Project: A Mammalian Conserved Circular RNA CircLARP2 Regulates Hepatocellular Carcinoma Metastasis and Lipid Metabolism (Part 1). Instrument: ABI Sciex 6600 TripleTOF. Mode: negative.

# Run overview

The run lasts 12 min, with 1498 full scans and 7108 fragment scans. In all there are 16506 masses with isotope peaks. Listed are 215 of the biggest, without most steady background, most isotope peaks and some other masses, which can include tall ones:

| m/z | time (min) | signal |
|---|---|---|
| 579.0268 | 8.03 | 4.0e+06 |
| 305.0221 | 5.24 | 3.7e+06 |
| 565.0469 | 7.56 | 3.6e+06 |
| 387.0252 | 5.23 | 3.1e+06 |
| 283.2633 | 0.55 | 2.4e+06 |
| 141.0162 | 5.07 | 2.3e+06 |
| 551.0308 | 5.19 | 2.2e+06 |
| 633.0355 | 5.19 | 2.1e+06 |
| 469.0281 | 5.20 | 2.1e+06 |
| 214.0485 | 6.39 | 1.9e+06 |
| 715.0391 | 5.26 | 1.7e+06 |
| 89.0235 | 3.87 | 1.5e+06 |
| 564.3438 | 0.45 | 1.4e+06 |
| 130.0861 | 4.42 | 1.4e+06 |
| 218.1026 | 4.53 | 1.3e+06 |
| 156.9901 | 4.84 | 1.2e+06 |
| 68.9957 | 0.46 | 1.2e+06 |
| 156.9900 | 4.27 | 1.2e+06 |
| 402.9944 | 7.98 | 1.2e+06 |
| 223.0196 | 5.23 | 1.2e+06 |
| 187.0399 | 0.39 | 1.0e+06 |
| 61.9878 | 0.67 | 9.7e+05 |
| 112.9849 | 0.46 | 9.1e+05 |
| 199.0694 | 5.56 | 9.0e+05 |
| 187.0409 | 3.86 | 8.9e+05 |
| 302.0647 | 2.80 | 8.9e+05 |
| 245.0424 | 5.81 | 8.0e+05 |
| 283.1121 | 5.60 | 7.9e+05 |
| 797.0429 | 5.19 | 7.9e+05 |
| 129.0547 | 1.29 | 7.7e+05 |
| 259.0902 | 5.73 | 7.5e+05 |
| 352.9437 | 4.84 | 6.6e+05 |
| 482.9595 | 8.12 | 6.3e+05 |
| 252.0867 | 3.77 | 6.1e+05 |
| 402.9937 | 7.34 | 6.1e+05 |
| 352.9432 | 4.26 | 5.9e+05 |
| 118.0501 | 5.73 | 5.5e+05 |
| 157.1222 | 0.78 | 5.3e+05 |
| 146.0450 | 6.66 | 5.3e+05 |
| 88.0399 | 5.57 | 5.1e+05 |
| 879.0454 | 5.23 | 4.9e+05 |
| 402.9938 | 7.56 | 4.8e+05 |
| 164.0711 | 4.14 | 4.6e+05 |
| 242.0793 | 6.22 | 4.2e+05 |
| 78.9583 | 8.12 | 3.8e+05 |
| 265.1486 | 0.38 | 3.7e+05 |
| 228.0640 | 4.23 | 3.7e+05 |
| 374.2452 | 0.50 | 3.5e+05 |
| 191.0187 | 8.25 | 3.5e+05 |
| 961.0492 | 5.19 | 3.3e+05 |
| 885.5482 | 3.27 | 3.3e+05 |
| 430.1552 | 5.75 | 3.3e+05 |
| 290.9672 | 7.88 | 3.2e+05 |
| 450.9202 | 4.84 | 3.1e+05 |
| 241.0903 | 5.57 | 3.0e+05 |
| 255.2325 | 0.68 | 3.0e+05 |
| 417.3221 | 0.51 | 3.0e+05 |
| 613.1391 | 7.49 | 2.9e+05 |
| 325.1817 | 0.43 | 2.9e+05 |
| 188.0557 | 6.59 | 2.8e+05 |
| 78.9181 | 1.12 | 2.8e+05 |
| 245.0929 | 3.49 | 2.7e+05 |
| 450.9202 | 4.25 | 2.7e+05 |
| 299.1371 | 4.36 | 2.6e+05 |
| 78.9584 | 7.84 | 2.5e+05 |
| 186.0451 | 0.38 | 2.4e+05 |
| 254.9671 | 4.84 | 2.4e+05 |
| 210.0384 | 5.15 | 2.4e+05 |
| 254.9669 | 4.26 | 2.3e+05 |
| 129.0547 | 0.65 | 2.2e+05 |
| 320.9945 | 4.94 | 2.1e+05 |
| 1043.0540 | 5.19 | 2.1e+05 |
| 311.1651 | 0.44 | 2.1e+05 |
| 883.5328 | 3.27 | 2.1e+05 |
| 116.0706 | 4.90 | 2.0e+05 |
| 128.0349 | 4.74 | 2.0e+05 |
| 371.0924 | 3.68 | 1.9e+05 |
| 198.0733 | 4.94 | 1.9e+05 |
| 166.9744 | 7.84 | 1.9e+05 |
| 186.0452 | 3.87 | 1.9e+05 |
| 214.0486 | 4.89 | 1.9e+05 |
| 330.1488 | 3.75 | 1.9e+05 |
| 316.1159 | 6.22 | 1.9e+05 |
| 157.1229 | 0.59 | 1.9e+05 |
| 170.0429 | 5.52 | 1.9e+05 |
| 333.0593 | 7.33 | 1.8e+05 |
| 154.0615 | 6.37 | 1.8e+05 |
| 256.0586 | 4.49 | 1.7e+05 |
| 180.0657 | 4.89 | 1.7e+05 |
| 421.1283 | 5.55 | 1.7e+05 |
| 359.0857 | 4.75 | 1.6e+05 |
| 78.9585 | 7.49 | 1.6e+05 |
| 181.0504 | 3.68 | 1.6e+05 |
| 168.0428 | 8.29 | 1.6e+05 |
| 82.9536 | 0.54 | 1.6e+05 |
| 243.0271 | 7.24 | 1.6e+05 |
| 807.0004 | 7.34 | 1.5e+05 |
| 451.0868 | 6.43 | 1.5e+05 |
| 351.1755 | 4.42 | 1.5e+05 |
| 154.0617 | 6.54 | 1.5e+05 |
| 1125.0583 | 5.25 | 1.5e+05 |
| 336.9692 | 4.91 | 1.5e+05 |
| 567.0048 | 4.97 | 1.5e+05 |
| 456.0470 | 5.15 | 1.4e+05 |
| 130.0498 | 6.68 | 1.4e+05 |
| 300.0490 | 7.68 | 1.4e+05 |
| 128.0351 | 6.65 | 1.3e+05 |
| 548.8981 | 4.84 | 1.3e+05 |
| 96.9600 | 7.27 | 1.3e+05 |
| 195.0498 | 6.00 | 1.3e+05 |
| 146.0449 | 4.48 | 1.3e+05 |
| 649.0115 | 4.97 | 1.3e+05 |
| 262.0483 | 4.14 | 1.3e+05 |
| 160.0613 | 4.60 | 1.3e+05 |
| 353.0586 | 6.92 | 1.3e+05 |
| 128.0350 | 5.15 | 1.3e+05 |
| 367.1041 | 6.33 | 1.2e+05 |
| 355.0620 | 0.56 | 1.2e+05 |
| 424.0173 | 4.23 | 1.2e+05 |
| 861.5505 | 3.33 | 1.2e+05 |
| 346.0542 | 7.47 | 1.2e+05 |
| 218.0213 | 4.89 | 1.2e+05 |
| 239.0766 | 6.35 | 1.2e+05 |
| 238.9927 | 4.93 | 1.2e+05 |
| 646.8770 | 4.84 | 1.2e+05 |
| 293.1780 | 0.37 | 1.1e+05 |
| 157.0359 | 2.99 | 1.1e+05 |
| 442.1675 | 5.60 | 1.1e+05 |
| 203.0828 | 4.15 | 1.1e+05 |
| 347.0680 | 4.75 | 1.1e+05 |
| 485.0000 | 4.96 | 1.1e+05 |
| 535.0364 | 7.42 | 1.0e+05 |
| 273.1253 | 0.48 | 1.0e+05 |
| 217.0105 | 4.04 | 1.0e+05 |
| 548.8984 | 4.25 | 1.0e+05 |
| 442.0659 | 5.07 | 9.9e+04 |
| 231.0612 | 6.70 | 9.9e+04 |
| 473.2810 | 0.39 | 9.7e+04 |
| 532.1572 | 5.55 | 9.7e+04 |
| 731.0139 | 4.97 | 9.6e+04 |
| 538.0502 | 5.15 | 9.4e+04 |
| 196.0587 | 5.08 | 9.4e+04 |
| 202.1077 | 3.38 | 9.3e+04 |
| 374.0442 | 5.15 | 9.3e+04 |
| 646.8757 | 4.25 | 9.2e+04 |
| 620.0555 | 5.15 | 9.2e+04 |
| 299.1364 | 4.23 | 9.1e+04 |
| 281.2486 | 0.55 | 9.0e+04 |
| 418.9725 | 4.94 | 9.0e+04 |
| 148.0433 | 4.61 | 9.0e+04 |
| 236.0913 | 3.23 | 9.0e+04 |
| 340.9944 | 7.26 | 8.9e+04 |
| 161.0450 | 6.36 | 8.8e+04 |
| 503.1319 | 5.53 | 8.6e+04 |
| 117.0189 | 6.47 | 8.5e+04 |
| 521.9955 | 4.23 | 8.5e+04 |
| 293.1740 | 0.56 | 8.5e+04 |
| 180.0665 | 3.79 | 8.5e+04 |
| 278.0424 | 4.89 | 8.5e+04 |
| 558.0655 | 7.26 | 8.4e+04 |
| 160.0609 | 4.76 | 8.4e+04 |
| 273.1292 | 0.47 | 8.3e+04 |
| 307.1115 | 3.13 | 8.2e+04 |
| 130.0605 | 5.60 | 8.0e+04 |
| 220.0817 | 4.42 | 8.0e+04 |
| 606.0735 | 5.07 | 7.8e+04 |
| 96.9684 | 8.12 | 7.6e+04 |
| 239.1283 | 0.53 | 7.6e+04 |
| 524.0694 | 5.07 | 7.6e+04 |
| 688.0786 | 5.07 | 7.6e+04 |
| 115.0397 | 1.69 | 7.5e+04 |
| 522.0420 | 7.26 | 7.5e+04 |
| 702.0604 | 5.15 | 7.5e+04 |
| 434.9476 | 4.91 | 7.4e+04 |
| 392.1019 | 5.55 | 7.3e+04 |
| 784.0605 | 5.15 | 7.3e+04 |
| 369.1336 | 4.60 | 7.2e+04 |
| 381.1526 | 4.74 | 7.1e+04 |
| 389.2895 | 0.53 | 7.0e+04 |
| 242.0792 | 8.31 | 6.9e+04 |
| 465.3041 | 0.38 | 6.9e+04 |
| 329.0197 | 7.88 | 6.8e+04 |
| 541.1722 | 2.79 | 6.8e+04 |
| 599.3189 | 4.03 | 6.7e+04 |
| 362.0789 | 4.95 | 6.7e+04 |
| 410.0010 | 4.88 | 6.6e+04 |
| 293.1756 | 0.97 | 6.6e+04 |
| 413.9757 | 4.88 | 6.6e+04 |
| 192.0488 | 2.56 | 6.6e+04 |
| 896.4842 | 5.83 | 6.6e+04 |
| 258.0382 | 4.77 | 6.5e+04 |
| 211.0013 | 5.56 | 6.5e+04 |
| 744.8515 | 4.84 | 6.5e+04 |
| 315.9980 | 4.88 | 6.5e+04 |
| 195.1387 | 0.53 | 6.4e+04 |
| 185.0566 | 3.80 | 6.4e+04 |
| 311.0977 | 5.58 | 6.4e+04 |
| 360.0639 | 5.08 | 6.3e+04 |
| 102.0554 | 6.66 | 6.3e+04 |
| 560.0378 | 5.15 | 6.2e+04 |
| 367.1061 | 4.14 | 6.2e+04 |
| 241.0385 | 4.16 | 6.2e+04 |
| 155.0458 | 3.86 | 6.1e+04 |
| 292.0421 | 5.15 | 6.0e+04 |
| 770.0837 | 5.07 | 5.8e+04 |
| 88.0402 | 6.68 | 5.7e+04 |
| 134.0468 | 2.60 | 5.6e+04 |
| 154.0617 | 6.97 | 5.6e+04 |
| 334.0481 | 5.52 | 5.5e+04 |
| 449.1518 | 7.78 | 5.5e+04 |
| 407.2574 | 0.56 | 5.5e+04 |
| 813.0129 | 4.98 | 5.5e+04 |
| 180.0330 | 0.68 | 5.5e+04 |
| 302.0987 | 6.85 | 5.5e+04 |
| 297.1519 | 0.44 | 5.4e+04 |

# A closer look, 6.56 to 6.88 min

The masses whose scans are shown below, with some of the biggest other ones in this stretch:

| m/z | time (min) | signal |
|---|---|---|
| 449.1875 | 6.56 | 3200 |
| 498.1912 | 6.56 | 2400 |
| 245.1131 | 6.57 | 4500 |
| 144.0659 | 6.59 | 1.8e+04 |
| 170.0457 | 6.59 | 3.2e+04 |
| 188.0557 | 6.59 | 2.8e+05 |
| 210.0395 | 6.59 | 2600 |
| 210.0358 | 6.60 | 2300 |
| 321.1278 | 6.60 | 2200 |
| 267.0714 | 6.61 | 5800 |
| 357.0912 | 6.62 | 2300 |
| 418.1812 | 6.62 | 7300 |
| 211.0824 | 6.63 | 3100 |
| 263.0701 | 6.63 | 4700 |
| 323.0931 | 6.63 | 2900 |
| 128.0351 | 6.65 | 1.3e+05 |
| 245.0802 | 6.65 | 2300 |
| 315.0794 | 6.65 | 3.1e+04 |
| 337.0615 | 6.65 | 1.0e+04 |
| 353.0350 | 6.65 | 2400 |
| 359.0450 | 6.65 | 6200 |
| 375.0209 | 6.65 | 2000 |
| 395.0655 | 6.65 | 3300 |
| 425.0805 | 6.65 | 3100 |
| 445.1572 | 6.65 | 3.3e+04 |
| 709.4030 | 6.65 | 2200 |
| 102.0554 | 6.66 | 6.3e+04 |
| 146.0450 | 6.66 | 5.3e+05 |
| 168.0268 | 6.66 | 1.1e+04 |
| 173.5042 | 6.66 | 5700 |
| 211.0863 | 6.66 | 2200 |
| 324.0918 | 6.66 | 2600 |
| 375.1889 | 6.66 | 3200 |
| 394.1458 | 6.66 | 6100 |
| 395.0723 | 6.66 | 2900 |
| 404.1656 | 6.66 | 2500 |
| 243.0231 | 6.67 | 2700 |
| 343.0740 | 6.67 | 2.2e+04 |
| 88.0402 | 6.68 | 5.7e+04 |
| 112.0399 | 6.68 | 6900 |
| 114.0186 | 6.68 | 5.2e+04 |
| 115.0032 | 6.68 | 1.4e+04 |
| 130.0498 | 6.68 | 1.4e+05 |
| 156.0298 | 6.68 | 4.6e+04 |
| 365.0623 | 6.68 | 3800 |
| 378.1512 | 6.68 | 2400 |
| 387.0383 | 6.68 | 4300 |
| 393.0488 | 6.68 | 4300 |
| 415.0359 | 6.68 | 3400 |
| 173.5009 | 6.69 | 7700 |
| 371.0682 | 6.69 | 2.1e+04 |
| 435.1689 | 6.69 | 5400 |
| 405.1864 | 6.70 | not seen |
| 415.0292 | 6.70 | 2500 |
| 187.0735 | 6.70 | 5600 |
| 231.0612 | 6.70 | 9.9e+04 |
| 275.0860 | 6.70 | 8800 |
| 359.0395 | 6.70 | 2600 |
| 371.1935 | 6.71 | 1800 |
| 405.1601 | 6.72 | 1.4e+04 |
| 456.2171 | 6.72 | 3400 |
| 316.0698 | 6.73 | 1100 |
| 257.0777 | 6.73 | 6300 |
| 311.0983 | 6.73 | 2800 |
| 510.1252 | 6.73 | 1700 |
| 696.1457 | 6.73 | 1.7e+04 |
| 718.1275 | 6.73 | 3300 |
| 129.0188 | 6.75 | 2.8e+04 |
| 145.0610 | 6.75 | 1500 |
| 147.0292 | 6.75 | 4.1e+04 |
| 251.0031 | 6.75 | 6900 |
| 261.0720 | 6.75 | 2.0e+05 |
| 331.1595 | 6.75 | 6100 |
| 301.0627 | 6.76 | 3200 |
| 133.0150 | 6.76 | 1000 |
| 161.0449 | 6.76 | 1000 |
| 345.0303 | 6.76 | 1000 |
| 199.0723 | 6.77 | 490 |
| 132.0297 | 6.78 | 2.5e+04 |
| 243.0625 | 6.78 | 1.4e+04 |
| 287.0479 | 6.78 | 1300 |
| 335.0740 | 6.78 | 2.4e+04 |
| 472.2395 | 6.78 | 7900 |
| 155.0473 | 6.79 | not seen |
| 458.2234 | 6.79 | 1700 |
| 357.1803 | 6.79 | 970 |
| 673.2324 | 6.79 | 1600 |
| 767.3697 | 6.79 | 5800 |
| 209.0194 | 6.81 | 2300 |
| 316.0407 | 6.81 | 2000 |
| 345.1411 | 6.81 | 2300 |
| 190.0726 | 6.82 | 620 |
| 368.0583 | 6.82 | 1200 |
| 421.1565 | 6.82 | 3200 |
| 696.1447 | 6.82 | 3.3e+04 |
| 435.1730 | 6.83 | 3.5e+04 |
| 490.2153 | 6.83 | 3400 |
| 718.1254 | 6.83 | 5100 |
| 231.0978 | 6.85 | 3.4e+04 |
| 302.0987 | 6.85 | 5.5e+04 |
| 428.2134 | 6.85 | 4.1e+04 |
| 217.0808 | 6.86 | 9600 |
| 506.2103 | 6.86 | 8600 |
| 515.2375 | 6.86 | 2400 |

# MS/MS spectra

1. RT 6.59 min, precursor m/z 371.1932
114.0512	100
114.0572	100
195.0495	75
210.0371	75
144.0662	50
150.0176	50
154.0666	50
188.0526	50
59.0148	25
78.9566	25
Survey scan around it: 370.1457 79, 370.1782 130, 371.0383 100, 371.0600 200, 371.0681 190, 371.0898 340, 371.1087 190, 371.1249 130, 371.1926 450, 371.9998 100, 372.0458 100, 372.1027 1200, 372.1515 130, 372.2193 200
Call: Fragments with one fitting formula: 114.0572 C5H8NO2-, 59.0148 C2H3O2-. The spectrum may be mixed.

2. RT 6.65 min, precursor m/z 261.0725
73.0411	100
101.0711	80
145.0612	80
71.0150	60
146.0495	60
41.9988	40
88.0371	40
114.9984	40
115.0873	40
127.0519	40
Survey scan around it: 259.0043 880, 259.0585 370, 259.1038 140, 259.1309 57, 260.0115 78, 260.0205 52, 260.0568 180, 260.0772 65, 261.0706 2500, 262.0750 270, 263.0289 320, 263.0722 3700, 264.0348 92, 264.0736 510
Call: Ion formula probably C9H13N2O7-. Likely class: Carboxylic acids and derivatives.
Peak formulas, by exact mass:
145.0612 C5H9N2O3- (C4H4O4 lost)
127.0519 C5H7N2O2- (C4H6O5 lost)
115.0873 C5H11N2O- (C4H2O6 lost)
101.0711 C4H9N2O- (C5H4O6 lost)
73.0411 C2H5N2O- (C7H8O6 lost)
71.0150 C3H3O2- (C6H10N2O5 lost)
41.9988 CNO-
Chance of each structure for C9H14N2O7 [M-H]-:
0.34 Glutamylaspartate, NC(CCC(=O)NC(CC(=O)O)C(=O)O)C(=O)O
0.05 NC(CCC(=O)O)C(=O)NC(CC(=O)O)C(=O)O
0.61 none of these

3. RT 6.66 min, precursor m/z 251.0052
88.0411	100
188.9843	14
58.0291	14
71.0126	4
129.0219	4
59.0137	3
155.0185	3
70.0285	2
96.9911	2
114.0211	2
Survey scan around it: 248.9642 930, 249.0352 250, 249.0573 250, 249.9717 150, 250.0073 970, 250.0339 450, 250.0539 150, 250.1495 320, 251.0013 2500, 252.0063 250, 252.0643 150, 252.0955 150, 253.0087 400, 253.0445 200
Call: Fragments with one fitting formula: 58.0291 C2H4NO-. Tentative formulas, best first: C10H8N2O2PS- 0.10.

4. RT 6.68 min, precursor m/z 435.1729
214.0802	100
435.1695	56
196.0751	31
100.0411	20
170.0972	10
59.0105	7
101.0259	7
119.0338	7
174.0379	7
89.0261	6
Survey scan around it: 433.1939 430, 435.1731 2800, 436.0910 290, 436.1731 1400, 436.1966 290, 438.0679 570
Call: Fragments with one fitting formula: 100.0411 C4H6NO2-.

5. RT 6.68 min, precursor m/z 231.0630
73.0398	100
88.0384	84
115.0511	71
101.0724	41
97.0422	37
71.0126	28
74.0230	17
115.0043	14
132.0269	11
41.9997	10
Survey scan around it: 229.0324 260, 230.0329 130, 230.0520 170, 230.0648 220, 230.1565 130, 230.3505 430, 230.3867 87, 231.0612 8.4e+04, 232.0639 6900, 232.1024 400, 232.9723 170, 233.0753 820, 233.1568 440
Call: Likely 2-[(2-acetamidoacetyl)amino]butanedioic acid, CC(=O)NCC(=O)NC(CC(=O)O)C(=O)O or a close isomer (C8H12N2O6, [M-H]-).
Peak formulas, by exact mass:
115.0511 C4H7N2O2- (C4H4O4 lost)
115.0043 C4H3O4- (C4H8N2O2 lost)
101.0724 C4H9N2O- (C4H2O5 lost)
73.0398 C2H5N2O- (C6H6O5 lost)
71.0126 C3H3O2- (C5H8N2O4 lost)
41.9997 CNO- (C7H11NO5 lost)

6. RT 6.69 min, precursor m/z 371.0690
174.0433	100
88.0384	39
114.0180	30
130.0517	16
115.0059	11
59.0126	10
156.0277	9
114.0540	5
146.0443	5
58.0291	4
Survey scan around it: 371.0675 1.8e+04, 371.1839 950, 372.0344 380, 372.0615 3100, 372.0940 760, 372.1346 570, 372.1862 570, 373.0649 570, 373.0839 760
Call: Tentatively PyroGlu-Glu, O=C(O)CCC(NC(=O)C1CCC(=O)N1)C(=O)O or a related isomer (C10H14N2O6, [M+CF3COO]-). Likely class: Carboxylic acids and derivatives. This ion alone may not settle the call.
Peak formulas, by exact mass:
146.0443 C3H7F3NO2-
130.0517 C5H8NO3-
114.0540 C3H7F3N-
114.0180 C2H3F3NO-
59.0126 C2H3O2-
58.0291 C2H4NO-

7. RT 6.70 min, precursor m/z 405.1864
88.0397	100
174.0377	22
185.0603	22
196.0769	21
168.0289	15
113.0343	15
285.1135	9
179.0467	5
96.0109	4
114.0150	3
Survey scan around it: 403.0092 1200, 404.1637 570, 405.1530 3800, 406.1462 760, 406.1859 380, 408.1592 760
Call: Fragments with one fitting formula: 113.0343 C4H5N2O2-, 88.0397 C3H6NO2-.

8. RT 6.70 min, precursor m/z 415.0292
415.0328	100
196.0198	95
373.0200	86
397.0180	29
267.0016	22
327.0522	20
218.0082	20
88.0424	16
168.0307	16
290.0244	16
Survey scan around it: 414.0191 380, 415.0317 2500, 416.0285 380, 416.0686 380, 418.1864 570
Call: Losses from the precursor: H2O to 397.0180, C2H2O to 373.0200. Tentative formulas, best first: C13H12N4O10P- 0.16.

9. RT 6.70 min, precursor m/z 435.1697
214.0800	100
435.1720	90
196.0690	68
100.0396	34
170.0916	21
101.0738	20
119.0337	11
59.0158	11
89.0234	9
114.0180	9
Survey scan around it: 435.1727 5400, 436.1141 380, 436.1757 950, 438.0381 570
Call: C16H27N4O10-; most likely C16H28N4O10 as [M-H]-. No structure assigned. This scan alone may not settle the call.
Peak formulas, by exact mass:
435.1720 precursor
100.0396 C4H6NO2-
89.0234 C3H5O3-
Chance of each structure for C16H28N4O10 [M-H]-:
0.10 CC(=O)NC1C(NC(=O)CC(N)C(=O)NC(C(=O)O)C(C)O)OC(CO)C(O)C1O (in silico)
0.90 none of these

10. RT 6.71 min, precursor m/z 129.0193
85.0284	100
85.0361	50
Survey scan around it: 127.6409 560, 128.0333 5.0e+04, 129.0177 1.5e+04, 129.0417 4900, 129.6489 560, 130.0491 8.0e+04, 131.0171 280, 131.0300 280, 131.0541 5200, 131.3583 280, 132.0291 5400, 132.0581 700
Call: C5H5O4-; most likely C5H8O5 as [M-H-H2O]-. No structure assigned. This ion alone may not settle the call.
Peak formulas, by exact mass:
85.0284 C4H5O2- (CO2 lost)

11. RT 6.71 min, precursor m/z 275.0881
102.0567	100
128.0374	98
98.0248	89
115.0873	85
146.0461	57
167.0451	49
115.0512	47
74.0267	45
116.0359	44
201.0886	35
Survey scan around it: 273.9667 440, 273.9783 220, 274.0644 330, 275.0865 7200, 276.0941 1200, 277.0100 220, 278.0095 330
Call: Composition C10H15N2O7-; not identified further. Likely class: Carboxylic acids and derivatives.
Peak formulas, by exact mass:
201.0886 C8H13N2O4- (C2H2O3 lost)
167.0451 C7H7N2O3- (C3H8O4 lost)
146.0461 C5H8NO4- (C5H7NO3 lost)
116.0359 C4H6NO3- (C6H9NO4 lost)
115.0873 C5H11N2O- (C5H4O6 lost)
115.0512 C4H7N2O2- (C6H8O5 lost)
102.0567 C4H8NO2- (C6H7NO5 lost)
98.0248 C4H4NO2- (C6H11NO5 lost)

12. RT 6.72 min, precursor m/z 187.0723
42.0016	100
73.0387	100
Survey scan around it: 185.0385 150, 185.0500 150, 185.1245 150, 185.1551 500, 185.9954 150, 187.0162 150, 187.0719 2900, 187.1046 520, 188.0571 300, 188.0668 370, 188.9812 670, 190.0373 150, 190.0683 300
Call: Composition C7H11N2O4-; not identified further. This scan alone may not settle the call. Much of the strong signal is not assigned to this ion.

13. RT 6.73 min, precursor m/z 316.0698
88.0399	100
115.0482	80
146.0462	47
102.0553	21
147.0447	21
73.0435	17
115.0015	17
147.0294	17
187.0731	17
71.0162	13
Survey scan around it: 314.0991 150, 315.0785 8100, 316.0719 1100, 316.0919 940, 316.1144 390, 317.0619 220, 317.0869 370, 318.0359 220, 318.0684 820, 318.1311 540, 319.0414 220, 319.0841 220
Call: Fragments with one fitting formula: 102.0553 C4H8NO2-, 88.0399 C3H6NO2-. The spectrum may be mixed.

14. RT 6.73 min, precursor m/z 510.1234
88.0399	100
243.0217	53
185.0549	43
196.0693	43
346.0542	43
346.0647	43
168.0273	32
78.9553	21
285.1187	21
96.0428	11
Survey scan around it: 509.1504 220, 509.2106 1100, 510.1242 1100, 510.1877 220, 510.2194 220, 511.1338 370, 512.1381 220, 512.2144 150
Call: Fragments with one fitting formula: 88.0399 C3H6NO2-.

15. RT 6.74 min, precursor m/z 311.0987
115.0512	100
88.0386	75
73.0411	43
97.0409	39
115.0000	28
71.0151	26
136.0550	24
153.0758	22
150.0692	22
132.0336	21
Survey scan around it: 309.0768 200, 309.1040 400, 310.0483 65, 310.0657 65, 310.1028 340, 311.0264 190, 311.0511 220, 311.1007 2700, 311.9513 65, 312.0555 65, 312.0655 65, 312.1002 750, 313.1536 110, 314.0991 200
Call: Fragments with one fitting formula: 97.0409 C4H5N2O-, 73.0411 C2H5N2O-, 71.0151 C3H3O2-.

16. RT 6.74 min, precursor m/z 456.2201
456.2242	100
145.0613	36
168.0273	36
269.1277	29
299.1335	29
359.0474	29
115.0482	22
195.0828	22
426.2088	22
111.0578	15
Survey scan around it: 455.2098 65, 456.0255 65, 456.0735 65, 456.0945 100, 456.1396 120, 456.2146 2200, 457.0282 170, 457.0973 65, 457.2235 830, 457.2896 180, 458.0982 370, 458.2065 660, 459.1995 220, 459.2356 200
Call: Losses from the precursor: CH2O to 426.2088.

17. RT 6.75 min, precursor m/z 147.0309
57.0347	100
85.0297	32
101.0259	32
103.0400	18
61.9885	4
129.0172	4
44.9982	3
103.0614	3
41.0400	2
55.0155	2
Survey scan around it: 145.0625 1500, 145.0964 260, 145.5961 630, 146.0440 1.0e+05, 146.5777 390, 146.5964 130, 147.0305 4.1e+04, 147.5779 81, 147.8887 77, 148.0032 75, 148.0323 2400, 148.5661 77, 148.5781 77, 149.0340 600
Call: Appears at about the same time as scan 10, and together they fit one molecule, C5H8O5, as [M-H-H2O]- there and [M-H]- here. [M-H]-, C5H8O5, O=C(O)CCC(O)C(=O)O, 2-Hydroxyglutaric acid [level 2] Ambiguous: 3-Hydroxyglutaric acid (O=C(O)CC(O)CC(=O)O) fits too.
Peak formulas, by exact mass:
103.0400 C4H7O3- (CO2 lost)
85.0297 C4H5O2- (CH2O3 lost)
57.0347 C3H5O- (C2H2O4 lost)
44.9982 CHO2- (C4H6O3 lost)
41.0400 C3H5- (C2H2O5 lost)

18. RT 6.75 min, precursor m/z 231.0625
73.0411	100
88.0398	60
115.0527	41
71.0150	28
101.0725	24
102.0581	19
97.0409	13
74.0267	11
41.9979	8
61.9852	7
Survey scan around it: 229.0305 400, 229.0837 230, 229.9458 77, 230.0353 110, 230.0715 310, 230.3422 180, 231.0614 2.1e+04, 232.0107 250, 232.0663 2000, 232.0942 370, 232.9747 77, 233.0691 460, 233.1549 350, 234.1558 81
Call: Likely 2-[(2-acetamidoacetyl)amino]butanedioic acid, CC(=O)NCC(=O)NC(CC(=O)O)C(=O)O or a close isomer (C8H12N2O6, [M-H]-). Likely class: Carboxylic acids and derivatives.
Peak formulas, by exact mass:
115.0527 C4H7N2O2- (C4H4O4 lost)
101.0725 C4H9N2O- (C4H2O5 lost)
97.0409 C4H5N2O- (C4H6O5 lost)
88.0398 C3H6NO2- (C5H5NO4 lost)
73.0411 C2H5N2O- (C6H6O5 lost)
71.0150 C3H3O2- (C5H8N2O4 lost)
41.9979 CNO- (C7H11NO5 lost)

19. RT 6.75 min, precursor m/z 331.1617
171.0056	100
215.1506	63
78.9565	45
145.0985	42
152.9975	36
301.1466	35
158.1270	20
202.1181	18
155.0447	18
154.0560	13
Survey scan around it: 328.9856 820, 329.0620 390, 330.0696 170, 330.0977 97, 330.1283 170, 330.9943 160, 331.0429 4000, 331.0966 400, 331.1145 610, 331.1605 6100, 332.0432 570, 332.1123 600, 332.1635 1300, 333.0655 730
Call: C13H23N4O6-; most likely C13H24N4O6 as [M-H]-. No structure assigned.
Peak formulas, by exact mass:
215.1506 C9H19N4O2- (C4H4O4 lost)
202.1181 C8H16N3O3- (C5H7NO3 lost)
171.0056 C5H3N2O5- (C8H20N2O lost)
155.0447 C6H7N2O3- (C7H16N2O3 lost)
145.0985 C6H13N2O2- (C7H10N2O4 lost)
Chance of each structure for C13H24N4O6 [M-H]-:
0.05 CC(=O)NCC(=O)NC(CO)C(=O)NC(CCCCN)C(=O)O (in silico)
0.05 CC(=O)NC(CO)C(=O)NCC(=O)NC(CCCCN)C(=O)O (in silico)
0.90 none of these

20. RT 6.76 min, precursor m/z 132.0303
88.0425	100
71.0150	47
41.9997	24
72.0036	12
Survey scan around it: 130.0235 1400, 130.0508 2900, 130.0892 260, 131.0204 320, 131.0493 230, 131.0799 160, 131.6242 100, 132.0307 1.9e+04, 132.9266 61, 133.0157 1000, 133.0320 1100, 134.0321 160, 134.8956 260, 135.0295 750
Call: Composition C4H6NO4-; not identified further. This scan alone may not settle the call.

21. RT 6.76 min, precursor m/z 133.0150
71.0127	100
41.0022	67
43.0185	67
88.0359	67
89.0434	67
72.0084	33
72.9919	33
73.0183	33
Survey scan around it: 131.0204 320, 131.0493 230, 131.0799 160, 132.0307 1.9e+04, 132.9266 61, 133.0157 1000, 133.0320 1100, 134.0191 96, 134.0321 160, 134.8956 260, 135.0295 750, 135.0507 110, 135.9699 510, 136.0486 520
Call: Ion formula probably C4H5O5-. The spectrum may be mixed.
Peak formulas, by exact mass:
72.9919 C2HO3- (C2H4O2 lost)
71.0127 C3H3O2- (CH2O3 lost)
43.0185 C2H3O- (C2H2O4 lost)
41.0022 C2HO- (C2H4O4 lost)

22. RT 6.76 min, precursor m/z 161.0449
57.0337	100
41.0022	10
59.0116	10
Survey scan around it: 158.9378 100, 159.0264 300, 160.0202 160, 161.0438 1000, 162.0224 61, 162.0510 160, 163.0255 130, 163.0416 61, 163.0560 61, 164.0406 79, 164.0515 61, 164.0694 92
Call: C6H9O5-; most likely C6H10O5 as [M-H]-. No structure assigned.
Peak formulas, by exact mass:
57.0337 C3H5O- (C3H4O4 lost)
41.0022 C2HO- (C4H8O4 lost)
Chance of each structure for C6H10O5 [M-H]-:
0.25 Meglutol, CC(O)(CC(=O)O)CC(=O)O
0.05 3-hydroxy-4-methoxy-3-methyl-4-oxobutanoic acid, COC(=O)C(C)(O)CC(=O)O
0.70 none of these

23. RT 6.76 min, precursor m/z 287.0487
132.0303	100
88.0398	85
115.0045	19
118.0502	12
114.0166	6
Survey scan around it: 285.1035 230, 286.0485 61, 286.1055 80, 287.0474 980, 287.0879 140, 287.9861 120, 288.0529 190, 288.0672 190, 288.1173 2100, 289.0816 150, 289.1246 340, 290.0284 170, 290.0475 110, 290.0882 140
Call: Fragments with one fitting formula: 118.0502 C4H8NO3-, 115.0045 C4H3O4-, 88.0398 C3H6NO2-.

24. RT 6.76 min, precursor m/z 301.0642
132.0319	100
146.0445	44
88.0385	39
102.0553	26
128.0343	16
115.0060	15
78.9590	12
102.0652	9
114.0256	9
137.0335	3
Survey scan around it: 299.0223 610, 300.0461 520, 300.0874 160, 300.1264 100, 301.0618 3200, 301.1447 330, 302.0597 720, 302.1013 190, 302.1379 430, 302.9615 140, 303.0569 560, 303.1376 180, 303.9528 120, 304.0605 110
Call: Ion formula probably C9H12F3N2O6-. This ion alone may not settle the call.
Peak formulas, by exact mass:
128.0343 C5H6NO3- (C4H6F3NO3 lost)
102.0553 C4H8NO2- (C5H4F3NO4 lost)

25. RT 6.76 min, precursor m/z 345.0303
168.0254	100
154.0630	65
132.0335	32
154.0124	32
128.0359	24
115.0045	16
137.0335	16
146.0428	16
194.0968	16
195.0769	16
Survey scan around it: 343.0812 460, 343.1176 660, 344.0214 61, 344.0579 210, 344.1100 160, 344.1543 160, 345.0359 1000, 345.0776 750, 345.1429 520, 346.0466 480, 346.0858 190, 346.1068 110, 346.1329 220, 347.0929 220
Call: Fragments with one fitting formula: 115.0045 C4H3O4-.

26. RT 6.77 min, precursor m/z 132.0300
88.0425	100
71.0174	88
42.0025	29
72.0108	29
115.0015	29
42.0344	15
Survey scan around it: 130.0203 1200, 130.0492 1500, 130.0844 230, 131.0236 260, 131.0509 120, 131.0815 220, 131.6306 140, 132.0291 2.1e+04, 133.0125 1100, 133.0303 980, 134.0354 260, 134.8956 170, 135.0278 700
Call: Composition C4H6NO4-; not identified further. This scan alone may not settle the call. Much of the strong signal is not assigned to this ion.

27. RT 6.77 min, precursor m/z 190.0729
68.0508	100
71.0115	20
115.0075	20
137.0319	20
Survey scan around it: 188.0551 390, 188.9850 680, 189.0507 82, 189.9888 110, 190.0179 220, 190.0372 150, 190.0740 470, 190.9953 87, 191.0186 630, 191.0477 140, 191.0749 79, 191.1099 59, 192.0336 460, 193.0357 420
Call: C7H12NO5-; most likely C7H13NO5 as [M-H]-. No structure assigned. The spectrum may be mixed.
Peak formulas, by exact mass:
68.0508 C4H6N- (C3H6O5 lost)
Chance of each structure for C7H13NO5 [M-H]-:
0.07 2-(3-hydroxypropylamino)butanedioic acid, O=C(O)CC(NCCCO)C(=O)O
0.03 2-(2-hydroxypropylamino)butanedioic acid, CC(O)CNC(CC(=O)O)C(=O)O
0.90 none of these

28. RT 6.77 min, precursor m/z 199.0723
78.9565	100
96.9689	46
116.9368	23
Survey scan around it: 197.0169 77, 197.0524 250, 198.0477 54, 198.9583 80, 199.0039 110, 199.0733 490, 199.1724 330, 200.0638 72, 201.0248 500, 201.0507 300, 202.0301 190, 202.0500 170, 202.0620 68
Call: Ion formula probably C8H11N2O4-. May be an in-source fragment. Much of the strong signal is not assigned to this ion. The spectrum may be mixed.

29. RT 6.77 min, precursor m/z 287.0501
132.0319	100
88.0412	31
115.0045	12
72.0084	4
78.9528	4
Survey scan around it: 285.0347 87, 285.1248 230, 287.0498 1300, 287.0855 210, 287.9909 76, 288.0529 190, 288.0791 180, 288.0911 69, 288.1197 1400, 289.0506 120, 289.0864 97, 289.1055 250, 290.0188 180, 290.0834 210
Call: Fragments with one fitting formula: 115.0045 C4H3O4-, 88.0412 C3H6NO2-. Tentative formulas, best first: C10H11N2O8- 0.25.

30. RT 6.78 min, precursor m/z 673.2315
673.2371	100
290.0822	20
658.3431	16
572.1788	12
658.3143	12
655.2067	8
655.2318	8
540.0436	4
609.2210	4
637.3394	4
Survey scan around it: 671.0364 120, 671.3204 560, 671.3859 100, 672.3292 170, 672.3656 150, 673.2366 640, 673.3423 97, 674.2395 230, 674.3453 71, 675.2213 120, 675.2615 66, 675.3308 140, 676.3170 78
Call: Tentatively 3'-SLN, CC(=O)NC1C(O)OC(CO)C(OC2OC(CO)C(O)C(OC3(C(=O)O)CC(O)C(NC(C)=O)C(C(O)C(O)CO)O3)C2O)C1O or a related isomer (C25H42N2O19, [M-H]-).

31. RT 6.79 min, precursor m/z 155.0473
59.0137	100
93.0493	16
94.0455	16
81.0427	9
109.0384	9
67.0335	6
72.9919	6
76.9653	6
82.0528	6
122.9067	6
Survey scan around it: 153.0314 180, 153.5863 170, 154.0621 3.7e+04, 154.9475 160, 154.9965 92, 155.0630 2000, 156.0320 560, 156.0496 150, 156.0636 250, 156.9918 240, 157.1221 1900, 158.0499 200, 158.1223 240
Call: Tentative formulas, best first: C6H7N2O3- 0.72; C4H12O4P- 0.16. Under C6H7N2O3-: assigned product ions: 72.9919 C2HO3-, 59.0137 C2H3O2-.

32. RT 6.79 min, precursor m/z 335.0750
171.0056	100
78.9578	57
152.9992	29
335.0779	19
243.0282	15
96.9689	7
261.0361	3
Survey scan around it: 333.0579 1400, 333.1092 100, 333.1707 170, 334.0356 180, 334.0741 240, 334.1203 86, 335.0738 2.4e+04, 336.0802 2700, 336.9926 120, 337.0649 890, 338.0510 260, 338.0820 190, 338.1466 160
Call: C9H20O11P-; most likely C9H21O11P as [M-H]-. No structure assigned.
Peak formulas, by exact mass:
335.0779 precursor
243.0282 C6H12O8P- (C3H8O3 lost)
171.0056 C3H8O6P- (C6H12O5 lost)
96.9689 H2O4P-
78.9578 O3P-
Chance of each structure for C9H21O11P [M-H]-:
0.16 O=P(O)(OCC(O)CO)OCC(O)C(O)C(O)C(O)CO (in silico)
0.84 none of these

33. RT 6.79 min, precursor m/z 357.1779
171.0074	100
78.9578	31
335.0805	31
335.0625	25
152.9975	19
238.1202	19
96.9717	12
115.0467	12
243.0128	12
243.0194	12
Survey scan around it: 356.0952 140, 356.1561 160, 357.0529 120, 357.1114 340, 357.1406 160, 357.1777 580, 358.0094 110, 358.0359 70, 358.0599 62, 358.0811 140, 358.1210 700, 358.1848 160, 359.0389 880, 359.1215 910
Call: Unknown. The spectrum may be mixed.

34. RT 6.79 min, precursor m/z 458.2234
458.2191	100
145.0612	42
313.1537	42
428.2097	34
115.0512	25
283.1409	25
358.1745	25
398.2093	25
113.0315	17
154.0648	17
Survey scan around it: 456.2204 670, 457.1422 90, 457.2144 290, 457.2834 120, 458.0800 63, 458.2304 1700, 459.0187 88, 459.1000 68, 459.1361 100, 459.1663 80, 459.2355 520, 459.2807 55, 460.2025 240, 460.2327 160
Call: Losses from the precursor: CH2O to 428.2097.

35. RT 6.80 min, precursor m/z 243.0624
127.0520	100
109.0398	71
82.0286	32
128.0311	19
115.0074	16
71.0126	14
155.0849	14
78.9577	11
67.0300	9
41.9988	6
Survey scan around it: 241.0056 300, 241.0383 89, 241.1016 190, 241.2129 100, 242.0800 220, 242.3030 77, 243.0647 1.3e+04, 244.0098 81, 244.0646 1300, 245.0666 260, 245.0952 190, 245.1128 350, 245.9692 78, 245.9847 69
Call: Likely PyroGlu-Asp, O=C(O)CC(NC(=O)C1CCC(=O)N1)C(=O)O or a close isomer (C9H12N2O6, [M-H]-). Likely class: Peptidomimetics.
Peak formulas, by exact mass:
127.0520 C5H7N2O2- (C4H4O4 lost)
109.0398 C5H5N2O- (C4H6O5 lost)
82.0286 C4H4NO- (C5H7NO5 lost)
71.0126 C3H3O2- (C6H8N2O4 lost)
67.0300 C3H3N2- (C6H8O6 lost)
41.9988 CNO-

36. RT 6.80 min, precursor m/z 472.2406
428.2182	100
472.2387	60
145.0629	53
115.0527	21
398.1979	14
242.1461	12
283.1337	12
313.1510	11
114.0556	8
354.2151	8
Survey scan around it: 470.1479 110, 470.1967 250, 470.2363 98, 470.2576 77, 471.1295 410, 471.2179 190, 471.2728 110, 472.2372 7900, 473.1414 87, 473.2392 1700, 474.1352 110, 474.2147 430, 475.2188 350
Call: Ion formula probably C20H34N5O8-. The call may need more than this one scan.
Peak formulas, by exact mass:
472.2387 precursor
428.2182 C18H30N5O7- (C2H4O lost)
313.1510 C13H21N4O5- (C7H13NO3 lost)
242.1461 C6H20N5O5-
145.0629 C5H9N2O3-
115.0527 C4H7N2O2-
114.0556 C5H8NO2-

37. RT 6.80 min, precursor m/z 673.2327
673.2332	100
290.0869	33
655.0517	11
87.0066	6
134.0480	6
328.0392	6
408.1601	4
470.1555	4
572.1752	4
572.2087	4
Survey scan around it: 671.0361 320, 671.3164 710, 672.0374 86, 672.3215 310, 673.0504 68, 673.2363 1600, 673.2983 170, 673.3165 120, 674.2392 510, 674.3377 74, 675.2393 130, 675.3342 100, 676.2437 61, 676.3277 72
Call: Ion formula probably C25H41N2O19-.
Peak formulas, by exact mass:
673.2332 precursor
470.1555 C17H28NO14-
290.0869 C11H16NO8-
Chance of each structure for C25H42N2O19 [M-H]-:
0.19 Adgggg, CC(=O)NC1C(O)CC(OC2C(O)C(CO)OC(OC3C(O)C(CO)OC(O)C3NC(C)=O)C2O)(C(=O)O)OC1C(O)C(O)CO
0.04 3'-SLN, CC(=O)NC1C(O)OC(CO)C(OC2OC(CO)C(O)C(OC3(C(=O)O)CC(O)C(NC(C)=O)C(C(O)C(O)CO)O3)C2O)C1O
0.03 CC(=O)NC1C(O)OC(CO)C(OC2OC(COC3(C(=O)O)CC(O)C(N)C(C(O)C(O)COC(C)=O)O3)C(O)C(O)C2O)C1O
0.74 none of these

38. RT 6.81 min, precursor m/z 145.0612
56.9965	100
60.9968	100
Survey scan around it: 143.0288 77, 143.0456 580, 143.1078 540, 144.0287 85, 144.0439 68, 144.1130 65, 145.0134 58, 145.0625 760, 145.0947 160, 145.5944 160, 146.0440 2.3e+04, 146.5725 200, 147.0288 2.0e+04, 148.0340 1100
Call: Appears at about the same time as scan 2, which has this ion among its fragments, so it may be a piece broken off in the ion source. Without that clue: Ion formula probably C5H9N2O3-. This scan alone may not settle the call. Much of the strong signal is not assigned to this ion.

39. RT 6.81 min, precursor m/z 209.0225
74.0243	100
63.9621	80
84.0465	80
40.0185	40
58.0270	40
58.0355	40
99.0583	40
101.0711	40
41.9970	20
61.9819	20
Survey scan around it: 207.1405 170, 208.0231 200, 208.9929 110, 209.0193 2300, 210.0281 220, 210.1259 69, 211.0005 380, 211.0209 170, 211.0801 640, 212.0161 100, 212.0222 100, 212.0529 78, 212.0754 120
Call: Fragments with one fitting formula: 101.0711 C4H9N2O-, 74.0243 C2H4NO2-, 40.0185 C2H2N-.

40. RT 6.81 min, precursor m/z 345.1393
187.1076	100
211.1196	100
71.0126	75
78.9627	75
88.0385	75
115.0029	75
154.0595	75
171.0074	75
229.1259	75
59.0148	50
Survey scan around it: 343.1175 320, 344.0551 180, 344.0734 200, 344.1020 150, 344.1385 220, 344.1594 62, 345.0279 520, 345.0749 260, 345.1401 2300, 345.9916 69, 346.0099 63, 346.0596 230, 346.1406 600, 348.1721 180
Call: Fragments with one fitting formula: 115.0029 C4H3O4-, 71.0126 C3H3O2-, 59.0148 C2H3O2-.

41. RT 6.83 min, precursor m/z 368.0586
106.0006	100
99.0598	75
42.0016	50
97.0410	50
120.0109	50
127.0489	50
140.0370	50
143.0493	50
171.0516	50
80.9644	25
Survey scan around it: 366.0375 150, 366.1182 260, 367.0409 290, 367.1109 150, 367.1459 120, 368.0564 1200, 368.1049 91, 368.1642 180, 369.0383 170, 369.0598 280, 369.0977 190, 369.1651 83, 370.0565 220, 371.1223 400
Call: Fragments with one fitting formula: 97.0410 C4H5N2O-.

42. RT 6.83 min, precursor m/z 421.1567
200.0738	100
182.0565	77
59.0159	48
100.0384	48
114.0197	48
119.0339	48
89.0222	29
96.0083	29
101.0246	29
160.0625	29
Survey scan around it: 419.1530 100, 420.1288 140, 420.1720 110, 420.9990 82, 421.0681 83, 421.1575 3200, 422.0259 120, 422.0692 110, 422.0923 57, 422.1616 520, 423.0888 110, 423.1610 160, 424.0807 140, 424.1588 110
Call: Fragments with one fitting formula: 114.0197 C4H4NO3-, 101.0246 C4H5O3-.

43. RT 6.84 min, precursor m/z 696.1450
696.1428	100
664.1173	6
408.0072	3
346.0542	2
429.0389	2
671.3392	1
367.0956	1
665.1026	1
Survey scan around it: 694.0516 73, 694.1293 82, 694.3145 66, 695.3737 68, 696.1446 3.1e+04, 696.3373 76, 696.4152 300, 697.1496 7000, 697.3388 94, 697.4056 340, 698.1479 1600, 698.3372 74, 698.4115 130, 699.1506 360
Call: Losses from the precursor: CH5N to 665.1026, CH4O to 664.1173. Tentative formulas, best first: C29H30NO19- 0.35; C40H27NO9P- 0.23.

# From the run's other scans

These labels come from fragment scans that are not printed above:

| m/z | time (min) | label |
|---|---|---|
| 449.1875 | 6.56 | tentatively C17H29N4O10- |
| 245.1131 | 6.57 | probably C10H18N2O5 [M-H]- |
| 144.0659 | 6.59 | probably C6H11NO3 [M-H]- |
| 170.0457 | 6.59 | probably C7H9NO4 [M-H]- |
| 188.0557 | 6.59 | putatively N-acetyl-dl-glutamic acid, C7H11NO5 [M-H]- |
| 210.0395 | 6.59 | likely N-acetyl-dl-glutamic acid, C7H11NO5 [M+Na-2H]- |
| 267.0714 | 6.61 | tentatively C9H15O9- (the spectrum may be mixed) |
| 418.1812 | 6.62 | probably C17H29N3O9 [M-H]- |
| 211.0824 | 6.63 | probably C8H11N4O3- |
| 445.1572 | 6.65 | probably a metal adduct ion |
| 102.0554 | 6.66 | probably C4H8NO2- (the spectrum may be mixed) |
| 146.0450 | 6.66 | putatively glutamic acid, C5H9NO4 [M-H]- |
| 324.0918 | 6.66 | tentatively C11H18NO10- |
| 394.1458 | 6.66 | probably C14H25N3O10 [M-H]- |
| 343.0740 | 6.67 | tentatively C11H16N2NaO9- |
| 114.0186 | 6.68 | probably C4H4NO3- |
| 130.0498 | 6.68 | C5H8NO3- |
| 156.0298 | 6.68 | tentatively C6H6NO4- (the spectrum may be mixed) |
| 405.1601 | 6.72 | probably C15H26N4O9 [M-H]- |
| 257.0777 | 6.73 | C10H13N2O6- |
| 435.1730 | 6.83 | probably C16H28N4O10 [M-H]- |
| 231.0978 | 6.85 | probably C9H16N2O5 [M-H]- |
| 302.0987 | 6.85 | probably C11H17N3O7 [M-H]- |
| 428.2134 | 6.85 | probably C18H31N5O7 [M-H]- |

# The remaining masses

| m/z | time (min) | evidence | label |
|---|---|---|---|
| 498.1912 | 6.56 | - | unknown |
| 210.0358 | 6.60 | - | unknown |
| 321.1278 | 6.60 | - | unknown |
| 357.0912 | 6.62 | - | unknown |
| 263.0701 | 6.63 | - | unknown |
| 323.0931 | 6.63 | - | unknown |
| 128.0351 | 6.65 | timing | probably [M-H-H2O]- of the molecule that gives 146.0450 (putatively glutamic acid) |
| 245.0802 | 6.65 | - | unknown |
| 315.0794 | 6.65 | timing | probably [2M+Na-2H]- of the molecule that gives 146.0450 (putatively glutamic acid) |
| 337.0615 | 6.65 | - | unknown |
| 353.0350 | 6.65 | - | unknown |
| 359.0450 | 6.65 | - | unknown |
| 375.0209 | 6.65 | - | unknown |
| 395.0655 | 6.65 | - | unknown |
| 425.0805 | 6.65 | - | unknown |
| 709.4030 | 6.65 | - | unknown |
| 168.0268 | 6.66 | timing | probably [M+Na-2H]- of the molecule that gives 146.0450 (putatively glutamic acid) |
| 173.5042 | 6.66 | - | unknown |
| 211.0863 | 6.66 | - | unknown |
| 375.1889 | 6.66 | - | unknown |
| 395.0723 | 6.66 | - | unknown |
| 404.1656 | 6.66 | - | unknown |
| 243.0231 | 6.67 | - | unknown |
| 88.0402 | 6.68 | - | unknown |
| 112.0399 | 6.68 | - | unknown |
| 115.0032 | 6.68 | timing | probably an in-source fragment of the molecule that gives 231.0612 (likely 2-[(2-acetamidoacetyl)amino]butanedioic acid or an isomer) |
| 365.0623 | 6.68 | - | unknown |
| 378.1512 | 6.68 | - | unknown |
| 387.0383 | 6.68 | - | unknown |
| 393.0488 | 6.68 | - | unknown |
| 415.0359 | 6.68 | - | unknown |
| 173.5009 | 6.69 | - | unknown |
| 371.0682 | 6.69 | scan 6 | tentatively PyroGlu-Glu or an isomer, C10H14N2O6 [M+CF3COO]- |
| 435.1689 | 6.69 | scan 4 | unknown |
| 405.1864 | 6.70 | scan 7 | unknown |
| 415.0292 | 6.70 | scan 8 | unknown |
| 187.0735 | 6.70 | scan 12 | probably C7H11N2O4- (the spectrum may be mixed) |
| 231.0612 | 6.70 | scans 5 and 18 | likely 2-[(2-acetamidoacetyl)amino]butanedioic acid or an isomer, C8H12N2O6 [M-H]- |
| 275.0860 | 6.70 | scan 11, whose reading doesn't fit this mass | unknown |
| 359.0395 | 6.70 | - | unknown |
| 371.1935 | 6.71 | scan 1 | unknown |
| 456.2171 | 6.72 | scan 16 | unknown |
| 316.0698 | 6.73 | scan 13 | unknown |
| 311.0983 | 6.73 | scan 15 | unknown |
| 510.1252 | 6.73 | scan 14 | unknown |
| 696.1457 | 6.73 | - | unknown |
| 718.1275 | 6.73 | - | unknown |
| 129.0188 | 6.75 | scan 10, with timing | probably [M-H-H2O]- of the molecule that gives 147.0292 (putatively 2-Hydroxyglutaric acid or an isomer) |
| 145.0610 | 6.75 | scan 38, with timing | C5H9N2O3-, probably an in-source fragment of the molecule that gives 261.0720 (tentatively C9H13N2O7-) |
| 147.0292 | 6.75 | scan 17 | putatively 2-Hydroxyglutaric acid or an isomer, C5H8O5 [M-H]- |
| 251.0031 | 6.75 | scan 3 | unknown |
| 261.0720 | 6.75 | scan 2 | tentatively C9H13N2O7- |
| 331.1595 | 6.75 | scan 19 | probably C13H24N4O6 [M-H]- |
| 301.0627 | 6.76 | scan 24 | tentatively C9H12F3N2O6- |
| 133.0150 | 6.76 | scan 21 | tentatively C4H5O5- (the spectrum may be mixed) |
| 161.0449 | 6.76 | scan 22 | probably C6H10O5 [M-H]- |
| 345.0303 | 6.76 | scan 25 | unknown |
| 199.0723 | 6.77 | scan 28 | tentatively C8H11N2O4- (the spectrum may be mixed) |
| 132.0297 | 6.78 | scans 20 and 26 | probably C4H6NO4- |
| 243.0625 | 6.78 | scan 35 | likely PyroGlu-Asp or an isomer, C9H12N2O6 [M-H]- |
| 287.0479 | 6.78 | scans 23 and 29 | unknown |
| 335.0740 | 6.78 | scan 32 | probably C9H21O11P [M-H]- |
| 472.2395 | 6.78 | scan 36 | tentatively C20H34N5O8- |
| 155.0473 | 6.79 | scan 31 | unknown |
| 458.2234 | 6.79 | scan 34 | unknown |
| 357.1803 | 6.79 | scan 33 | unknown |
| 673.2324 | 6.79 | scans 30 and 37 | tentatively 3'-SLN or an isomer, C25H42N2O19 [M-H]- |
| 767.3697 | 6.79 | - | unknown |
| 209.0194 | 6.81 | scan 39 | unknown |
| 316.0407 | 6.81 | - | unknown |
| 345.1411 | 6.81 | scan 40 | unknown |
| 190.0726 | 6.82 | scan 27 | probably C7H13NO5 [M-H]- (the spectrum may be mixed) |
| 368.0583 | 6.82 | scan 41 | unknown |
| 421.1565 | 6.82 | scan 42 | unknown |
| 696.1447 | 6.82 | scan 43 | unknown |
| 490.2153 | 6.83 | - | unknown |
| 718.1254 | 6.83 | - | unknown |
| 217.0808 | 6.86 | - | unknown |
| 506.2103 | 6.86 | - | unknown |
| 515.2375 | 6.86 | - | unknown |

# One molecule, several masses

- At 6.66 min, 4 masses probably come from one molecule, putatively glutamic acid (C5H9NO4): 146.0450 [M-H]-, 168.0268 [M+Na-2H]-, 128.0351 [M-H-H2O]- and 315.0794 [2M+Na-2H]-.
- At 6.70 min, 2 masses probably come from one molecule, likely 2-[(2-acetamidoacetyl)amino]butanedioic acid or an isomer (C8H12N2O6): 231.0612 [M-H]- and 115.0032 fragment.
- At 6.75 min, 2 masses probably come from one molecule, putatively 2-Hydroxyglutaric acid or an isomer (C5H8O5): 147.0292 [M-H]- and 129.0188 [M-H-H2O]-.